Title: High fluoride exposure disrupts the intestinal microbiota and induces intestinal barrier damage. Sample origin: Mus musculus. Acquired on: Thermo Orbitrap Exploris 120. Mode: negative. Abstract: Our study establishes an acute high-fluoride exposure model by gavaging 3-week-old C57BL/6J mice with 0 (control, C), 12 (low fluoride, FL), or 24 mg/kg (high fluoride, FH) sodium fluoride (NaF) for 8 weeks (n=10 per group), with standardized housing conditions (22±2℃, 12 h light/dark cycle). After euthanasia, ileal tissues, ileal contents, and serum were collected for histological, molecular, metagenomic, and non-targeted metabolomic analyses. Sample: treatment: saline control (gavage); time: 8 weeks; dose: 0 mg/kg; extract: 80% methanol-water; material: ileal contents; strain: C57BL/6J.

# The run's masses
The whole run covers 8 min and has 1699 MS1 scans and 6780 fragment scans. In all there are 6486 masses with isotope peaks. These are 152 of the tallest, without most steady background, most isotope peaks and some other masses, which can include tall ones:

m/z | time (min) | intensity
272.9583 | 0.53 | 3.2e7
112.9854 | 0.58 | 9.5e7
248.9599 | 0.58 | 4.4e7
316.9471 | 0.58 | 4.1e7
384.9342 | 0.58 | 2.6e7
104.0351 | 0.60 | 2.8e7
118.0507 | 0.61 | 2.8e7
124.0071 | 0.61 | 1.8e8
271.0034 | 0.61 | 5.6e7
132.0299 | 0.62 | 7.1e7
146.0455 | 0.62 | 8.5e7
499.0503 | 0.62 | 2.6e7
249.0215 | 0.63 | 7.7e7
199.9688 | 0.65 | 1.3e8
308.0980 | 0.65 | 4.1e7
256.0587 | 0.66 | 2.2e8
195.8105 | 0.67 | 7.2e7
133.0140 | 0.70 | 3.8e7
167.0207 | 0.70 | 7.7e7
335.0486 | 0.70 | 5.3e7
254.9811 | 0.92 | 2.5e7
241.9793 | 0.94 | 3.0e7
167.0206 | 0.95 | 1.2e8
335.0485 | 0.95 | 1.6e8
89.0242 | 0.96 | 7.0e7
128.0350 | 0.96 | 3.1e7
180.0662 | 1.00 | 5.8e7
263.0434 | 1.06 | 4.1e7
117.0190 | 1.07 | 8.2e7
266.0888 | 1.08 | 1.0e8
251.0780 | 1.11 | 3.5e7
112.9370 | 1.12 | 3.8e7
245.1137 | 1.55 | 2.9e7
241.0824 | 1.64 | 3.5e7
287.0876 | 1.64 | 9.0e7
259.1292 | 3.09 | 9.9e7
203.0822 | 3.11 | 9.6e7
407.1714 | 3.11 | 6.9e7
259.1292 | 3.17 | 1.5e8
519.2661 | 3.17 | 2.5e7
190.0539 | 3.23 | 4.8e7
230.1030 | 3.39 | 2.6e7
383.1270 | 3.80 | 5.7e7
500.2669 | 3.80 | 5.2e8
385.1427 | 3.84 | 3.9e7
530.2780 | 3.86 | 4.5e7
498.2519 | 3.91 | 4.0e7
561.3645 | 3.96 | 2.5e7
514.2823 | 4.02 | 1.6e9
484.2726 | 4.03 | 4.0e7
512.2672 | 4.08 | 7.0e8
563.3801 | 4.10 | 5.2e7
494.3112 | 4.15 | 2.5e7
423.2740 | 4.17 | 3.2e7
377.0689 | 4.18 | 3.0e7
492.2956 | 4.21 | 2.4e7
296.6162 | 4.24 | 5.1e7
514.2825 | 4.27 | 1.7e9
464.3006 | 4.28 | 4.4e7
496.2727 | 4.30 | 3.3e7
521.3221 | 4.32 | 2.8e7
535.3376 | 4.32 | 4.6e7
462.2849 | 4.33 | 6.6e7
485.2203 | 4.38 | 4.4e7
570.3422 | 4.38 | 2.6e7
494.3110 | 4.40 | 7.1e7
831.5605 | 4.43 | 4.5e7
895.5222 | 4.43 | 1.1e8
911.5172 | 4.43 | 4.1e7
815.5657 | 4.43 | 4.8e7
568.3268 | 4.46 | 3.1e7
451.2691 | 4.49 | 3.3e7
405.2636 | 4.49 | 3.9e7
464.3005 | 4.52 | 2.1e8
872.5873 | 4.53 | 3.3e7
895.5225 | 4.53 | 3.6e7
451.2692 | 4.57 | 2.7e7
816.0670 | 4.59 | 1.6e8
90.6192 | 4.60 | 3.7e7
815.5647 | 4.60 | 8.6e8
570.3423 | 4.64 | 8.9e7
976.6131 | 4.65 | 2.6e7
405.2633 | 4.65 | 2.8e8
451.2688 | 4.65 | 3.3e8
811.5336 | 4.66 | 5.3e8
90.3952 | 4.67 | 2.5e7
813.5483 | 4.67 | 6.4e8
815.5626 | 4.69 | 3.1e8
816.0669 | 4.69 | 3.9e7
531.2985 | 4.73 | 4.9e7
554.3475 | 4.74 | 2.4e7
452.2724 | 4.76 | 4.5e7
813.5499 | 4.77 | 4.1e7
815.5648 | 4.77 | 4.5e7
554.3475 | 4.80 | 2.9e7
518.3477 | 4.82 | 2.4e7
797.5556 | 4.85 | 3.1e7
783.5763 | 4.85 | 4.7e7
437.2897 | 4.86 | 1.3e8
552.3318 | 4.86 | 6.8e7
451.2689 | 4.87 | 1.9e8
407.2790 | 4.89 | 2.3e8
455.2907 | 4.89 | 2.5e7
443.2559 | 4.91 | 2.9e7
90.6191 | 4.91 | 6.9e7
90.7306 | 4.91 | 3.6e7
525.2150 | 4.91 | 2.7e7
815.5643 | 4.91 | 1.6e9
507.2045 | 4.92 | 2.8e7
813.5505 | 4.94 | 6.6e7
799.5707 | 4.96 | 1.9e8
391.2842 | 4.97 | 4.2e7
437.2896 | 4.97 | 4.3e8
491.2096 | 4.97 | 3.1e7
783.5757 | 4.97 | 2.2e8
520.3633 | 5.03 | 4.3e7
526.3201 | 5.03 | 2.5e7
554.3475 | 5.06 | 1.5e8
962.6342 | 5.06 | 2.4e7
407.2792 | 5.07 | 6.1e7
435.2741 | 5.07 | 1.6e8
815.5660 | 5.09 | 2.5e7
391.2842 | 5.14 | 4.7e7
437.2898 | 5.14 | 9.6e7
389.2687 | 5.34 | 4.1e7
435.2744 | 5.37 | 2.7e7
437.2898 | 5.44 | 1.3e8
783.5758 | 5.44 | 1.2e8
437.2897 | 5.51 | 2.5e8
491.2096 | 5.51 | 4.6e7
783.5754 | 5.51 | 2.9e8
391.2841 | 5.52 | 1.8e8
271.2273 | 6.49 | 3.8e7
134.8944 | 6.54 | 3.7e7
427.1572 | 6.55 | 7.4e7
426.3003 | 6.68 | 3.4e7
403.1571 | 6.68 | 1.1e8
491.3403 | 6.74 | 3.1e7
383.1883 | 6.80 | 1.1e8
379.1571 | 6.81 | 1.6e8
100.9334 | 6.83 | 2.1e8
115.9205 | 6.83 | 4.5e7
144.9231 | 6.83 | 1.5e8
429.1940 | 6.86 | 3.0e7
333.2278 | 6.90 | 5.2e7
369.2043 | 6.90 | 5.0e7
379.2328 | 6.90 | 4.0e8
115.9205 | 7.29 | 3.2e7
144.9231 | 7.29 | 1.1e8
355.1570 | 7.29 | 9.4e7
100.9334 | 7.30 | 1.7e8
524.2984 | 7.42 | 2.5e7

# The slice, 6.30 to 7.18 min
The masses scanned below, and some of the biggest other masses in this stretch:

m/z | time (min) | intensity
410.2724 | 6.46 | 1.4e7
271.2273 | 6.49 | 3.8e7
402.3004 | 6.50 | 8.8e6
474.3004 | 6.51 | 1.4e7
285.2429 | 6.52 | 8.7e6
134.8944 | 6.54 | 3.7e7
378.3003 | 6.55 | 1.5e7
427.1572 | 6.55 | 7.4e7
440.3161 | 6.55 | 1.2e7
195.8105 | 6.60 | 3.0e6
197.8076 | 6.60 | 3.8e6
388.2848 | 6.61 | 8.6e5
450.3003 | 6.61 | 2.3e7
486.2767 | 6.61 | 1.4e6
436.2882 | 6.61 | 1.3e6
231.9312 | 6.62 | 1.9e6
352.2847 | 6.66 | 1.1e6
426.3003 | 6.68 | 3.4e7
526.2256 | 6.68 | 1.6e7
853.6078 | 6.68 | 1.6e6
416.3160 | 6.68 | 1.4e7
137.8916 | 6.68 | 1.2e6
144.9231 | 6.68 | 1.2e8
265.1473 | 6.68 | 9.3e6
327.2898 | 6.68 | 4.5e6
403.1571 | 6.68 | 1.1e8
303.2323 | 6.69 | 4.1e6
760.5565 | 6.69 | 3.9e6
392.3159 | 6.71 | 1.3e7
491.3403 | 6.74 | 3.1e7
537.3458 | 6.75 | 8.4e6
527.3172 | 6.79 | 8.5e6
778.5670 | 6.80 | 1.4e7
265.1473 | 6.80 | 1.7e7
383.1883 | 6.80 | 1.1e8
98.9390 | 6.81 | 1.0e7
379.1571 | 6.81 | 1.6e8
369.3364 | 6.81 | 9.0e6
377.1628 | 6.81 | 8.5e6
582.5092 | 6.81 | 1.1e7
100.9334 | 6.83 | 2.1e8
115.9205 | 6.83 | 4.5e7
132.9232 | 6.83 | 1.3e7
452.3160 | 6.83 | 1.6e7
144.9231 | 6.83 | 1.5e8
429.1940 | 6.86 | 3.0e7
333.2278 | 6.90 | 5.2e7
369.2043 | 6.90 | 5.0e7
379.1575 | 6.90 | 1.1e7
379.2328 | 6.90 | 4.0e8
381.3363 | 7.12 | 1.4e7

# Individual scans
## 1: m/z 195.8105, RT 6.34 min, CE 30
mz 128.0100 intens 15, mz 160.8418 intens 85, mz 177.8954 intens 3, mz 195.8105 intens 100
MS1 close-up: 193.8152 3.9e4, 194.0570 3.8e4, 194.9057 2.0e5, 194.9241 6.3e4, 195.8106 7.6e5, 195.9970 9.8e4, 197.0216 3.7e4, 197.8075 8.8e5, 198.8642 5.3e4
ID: Reads as inorganic or metal-containing ion. This scan alone may not settle the call.

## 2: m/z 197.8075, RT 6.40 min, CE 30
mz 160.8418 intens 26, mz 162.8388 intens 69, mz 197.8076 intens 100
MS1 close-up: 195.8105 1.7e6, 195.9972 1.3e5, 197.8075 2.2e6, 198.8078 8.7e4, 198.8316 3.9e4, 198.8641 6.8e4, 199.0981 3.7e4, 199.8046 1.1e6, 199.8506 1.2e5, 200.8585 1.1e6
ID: Reads as inorganic or metal-containing ion.

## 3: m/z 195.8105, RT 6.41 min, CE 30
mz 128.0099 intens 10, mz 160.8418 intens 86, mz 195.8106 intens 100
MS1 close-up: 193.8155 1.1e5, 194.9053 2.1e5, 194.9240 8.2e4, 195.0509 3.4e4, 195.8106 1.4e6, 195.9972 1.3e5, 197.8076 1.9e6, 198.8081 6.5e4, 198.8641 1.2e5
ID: Reads as inorganic or metal-containing ion. This scan alone may not settle the call.

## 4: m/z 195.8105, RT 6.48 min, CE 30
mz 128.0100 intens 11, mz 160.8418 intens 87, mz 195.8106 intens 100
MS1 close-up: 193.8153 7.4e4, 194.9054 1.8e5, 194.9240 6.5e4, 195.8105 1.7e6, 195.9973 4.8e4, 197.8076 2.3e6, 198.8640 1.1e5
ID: Reads as inorganic or metal-containing ion. This scan alone may not settle the call.

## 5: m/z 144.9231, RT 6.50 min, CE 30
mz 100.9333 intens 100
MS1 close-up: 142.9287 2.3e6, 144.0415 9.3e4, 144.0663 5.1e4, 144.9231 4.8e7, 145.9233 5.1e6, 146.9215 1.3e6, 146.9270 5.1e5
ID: Reads as inorganic or metal-containing ion. This scan alone may not settle the call.

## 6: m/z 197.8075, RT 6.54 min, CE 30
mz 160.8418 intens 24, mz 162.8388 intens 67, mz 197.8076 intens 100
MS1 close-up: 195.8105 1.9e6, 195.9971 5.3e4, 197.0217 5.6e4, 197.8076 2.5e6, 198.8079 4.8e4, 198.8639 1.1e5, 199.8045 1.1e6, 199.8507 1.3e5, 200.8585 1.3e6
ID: Reads as inorganic or metal-containing ion.

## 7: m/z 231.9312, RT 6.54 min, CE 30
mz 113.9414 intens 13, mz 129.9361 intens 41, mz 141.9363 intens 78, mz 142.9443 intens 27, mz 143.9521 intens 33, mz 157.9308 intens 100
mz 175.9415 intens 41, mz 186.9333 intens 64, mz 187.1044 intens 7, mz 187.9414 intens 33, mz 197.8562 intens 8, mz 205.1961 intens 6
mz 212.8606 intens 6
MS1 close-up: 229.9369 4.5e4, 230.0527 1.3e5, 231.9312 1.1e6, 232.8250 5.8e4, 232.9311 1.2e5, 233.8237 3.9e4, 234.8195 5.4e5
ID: Reads as inorganic or metal-containing ion.

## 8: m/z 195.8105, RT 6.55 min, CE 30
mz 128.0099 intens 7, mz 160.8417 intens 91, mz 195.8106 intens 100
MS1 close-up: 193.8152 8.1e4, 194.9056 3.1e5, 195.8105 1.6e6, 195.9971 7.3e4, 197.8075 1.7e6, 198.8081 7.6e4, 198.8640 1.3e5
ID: Reads as inorganic or metal-containing ion. This scan alone may not settle the call.

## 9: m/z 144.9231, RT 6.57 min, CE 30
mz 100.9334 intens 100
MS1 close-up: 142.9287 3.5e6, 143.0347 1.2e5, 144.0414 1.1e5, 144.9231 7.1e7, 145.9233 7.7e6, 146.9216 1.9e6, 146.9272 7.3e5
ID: Reads as inorganic or metal-containing ion. This scan alone may not settle the call.

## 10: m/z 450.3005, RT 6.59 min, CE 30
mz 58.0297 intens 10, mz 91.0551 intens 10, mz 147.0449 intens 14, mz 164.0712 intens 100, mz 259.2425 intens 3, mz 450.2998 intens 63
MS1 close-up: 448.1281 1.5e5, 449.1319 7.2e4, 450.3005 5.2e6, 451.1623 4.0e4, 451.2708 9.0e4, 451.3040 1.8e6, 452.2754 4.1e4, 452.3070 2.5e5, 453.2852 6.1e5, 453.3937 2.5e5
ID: Ion formula C29H40NO3-; adduct and structure open. Likely class: Carboxylic acids and derivatives.
Peak formulas, by exact mass:
m/z 450.2998 C29H40NO3- (precursor)
m/z 164.0712 C9H10NO2-
m/z 147.0449 C9H7O2-
m/z 91.0551 C7H7-
m/z 58.0297 C2H4NO-

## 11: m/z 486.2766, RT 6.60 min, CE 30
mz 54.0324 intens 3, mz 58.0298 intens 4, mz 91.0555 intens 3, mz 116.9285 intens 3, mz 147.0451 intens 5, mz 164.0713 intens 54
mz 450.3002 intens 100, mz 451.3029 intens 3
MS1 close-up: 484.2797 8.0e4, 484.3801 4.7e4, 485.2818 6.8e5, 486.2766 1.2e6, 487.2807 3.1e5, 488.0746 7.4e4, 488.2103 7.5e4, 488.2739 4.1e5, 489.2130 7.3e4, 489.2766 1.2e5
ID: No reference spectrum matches. Ranked ion formulas (unconfirmed): C29H41ClNO3-, score 0.14. Losses from the precursor: HCl to 450.3002.

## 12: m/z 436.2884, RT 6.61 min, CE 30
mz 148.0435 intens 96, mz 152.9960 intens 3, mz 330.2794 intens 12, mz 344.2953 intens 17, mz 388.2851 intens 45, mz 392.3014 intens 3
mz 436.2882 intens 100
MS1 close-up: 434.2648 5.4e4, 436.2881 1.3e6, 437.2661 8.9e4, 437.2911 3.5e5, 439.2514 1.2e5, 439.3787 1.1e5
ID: C25H42NO3S-; most likely C25H43NO3S as [M-H]-. No structure assigned. Likely class: Carboxylic acids and derivatives.
Peak formulas, by exact mass:
m/z 436.2882 C25H42NO3S- (precursor)
m/z 388.2851 C24H38NO3- loss of CH4S
m/z 344.2953 C23H38NO- loss of C2H4O2S
m/z 330.2794 C22H36NO-
m/z 148.0435 C5H10NO2S-

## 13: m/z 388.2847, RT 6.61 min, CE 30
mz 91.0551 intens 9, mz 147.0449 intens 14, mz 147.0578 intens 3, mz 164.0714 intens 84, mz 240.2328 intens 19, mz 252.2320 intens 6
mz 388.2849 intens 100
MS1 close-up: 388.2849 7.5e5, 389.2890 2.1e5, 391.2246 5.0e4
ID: Appears at about the same time as scan 12, which has this ion among its fragments, so it may be a piece broken off in the ion source. Without that clue: Ion formula C24H38NO3-; adduct and structure open. Likely class: Carboxylic acids and derivatives.
Peak formulas, by exact mass:
m/z 388.2849 C24H38NO3- (precursor)
m/z 252.2320 C16H30NO-
m/z 240.2328 C15H30NO-
m/z 164.0714 C9H10NO2-
m/z 147.0449 C9H7O2-
m/z 91.0551 C7H7-

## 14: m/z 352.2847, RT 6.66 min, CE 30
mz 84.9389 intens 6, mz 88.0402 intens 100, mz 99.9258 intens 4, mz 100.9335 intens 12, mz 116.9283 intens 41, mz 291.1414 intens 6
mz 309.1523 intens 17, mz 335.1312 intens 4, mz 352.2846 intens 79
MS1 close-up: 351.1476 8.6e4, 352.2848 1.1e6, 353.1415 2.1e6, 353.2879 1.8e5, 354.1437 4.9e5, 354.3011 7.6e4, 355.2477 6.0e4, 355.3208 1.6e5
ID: C21H38NO3-; most likely C21H39NO3 as [M-H]-. No structure assigned. Likely class: Carboxylic acids and derivatives.
Peak formulas, by exact mass:
m/z 352.2846 C21H38NO3- (precursor)
m/z 88.0402 C3H6NO2-

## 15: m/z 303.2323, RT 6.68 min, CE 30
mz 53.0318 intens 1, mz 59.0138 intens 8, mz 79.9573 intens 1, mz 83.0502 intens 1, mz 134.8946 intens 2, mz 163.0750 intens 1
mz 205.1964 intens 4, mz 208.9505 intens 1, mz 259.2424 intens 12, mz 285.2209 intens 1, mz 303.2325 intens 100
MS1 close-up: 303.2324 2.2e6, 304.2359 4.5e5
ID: Ion formula C20H31O2-; adduct and structure open. Likely class: Fatty Acyls. Possibly formed in the source.
Peak formulas, by exact mass:
m/z 303.2325 C20H31O2- (precursor)
m/z 285.2209 C20H29O- loss of H2O
m/z 259.2424 C19H31- loss of CO2
m/z 205.1964 C15H25- loss of C5H6O2
m/z 83.0502 C5H7O-
m/z 59.0138 C2H3O2-

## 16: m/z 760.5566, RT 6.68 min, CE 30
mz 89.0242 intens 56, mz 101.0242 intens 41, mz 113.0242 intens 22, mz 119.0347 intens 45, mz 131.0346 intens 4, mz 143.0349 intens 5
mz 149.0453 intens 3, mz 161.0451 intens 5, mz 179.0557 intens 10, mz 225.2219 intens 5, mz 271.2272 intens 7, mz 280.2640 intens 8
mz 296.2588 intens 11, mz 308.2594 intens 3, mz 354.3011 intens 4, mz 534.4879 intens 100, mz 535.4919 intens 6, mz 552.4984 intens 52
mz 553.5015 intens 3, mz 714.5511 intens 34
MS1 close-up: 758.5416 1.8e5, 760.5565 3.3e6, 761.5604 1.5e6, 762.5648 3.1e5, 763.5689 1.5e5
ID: Ion formula C41H78NO11-; adduct and structure open. Likely class: Sphingolipids.
Peak formulas, by exact mass:
m/z 714.5511 C40H76NO9- loss of CH2O2
m/z 552.4984 C34H66NO4-
m/z 534.4879 C34H64NO3-
m/z 354.3011 C21H40NO3-
m/z 296.2588 C18H34NO2-
m/z 280.2640 C18H34NO-
m/z 271.2272 C16H31O3-
m/z 225.2219 C15H29O-
m/z 179.0557 C6H11O6-
m/z 161.0451 C6H9O5-
m/z 143.0349 C6H7O4-
m/z 119.0347 C4H7O4-
m/z 113.0242 C5H5O3-
m/z 101.0242 C4H5O3-
m/z 89.0242 C3H5O3-

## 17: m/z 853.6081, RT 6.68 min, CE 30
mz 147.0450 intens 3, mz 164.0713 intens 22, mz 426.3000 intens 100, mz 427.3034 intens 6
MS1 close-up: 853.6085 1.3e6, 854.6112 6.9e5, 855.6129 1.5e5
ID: Ion formula C54H81N2O6-; adduct and structure open. Likely class: Carboxylic acids and derivatives.
Peak formulas, by exact mass:
m/z 426.3000 C27H40NO3-
m/z 164.0713 C9H10NO2-

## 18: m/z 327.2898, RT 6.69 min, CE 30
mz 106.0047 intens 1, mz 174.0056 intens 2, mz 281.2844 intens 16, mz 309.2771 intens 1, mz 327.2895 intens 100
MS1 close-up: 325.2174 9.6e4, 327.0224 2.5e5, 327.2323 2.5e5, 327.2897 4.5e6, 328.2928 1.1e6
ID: Ion formula C20H39O3-; adduct and structure open.
Peak formulas, by exact mass:
m/z 327.2895 C20H39O3- (precursor)
m/z 281.2844 C19H37O- loss of CH2O2

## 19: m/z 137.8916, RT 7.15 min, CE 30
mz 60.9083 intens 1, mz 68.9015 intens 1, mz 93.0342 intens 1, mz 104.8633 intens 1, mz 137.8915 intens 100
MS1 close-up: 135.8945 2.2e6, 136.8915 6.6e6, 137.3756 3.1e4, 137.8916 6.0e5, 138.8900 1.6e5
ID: Reads as inorganic or metal-containing ion.

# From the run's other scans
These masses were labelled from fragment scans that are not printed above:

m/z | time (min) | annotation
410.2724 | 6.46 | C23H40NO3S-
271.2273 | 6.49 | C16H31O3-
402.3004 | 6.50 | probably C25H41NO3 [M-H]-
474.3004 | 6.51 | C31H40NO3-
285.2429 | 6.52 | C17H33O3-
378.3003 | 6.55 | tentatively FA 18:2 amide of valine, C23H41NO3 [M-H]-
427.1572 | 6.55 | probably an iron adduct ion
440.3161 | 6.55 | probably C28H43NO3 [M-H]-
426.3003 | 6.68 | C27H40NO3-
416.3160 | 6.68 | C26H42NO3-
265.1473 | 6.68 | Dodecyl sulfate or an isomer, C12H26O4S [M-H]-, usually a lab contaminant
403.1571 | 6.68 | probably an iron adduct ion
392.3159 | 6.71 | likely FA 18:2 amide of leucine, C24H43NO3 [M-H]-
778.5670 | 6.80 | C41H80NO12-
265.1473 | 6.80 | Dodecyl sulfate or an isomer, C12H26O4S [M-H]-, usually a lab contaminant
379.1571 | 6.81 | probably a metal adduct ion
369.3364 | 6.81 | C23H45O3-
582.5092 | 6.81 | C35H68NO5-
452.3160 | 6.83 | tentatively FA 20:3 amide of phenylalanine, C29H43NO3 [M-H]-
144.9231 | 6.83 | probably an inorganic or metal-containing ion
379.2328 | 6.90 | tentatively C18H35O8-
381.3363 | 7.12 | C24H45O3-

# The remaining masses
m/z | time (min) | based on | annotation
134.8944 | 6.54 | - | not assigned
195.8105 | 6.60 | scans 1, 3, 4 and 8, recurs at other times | probably an inorganic or metal-containing ion (perhaps background, or a peak's tail)
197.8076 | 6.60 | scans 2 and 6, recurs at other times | probably an inorganic or metal-containing ion (perhaps background, or a peak's tail)
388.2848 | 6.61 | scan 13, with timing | C24H38NO3-, probably an in-source fragment of the molecule that gives 436.2882 (C25H43NO3S)
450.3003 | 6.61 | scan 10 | C29H40NO3-
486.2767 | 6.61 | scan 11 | not assigned
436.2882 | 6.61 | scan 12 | probably C25H43NO3S [M-H]-
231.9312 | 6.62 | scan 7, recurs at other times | probably an inorganic or metal-containing ion (perhaps background, or a peak's tail)
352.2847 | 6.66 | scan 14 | probably C21H39NO3 [M-H]-
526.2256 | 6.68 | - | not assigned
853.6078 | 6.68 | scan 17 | C54H81N2O6-
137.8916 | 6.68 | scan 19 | probably an inorganic or metal-containing ion
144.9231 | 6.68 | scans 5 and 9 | probably an inorganic or metal-containing ion
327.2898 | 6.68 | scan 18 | C20H39O3-
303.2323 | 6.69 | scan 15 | C20H31O2-
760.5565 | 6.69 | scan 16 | C41H78NO11-
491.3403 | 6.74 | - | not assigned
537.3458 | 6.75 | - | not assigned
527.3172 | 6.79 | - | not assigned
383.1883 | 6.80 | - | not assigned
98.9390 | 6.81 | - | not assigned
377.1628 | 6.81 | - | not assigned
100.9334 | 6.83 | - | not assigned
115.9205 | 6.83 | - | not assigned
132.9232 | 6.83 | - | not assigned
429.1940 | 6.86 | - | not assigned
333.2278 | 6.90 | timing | probably [M-H]- of the molecule that gives 379.2328 (tentatively C17H34O6)
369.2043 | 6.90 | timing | probably [M+Cl]- of the molecule that gives 379.2328 (tentatively C17H34O6)
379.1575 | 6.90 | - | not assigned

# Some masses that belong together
- At 6.61 min, 2 masses probably come from one molecule, C25H43NO3S: 436.2882 [M-H]- and 388.2848 fragment.
- At 6.90 min, 3 masses probably come from one molecule, C17H34O6: 379.2328 [M+HCOO]-, 333.2278 [M-H]- and 369.2043 [M+Cl]-.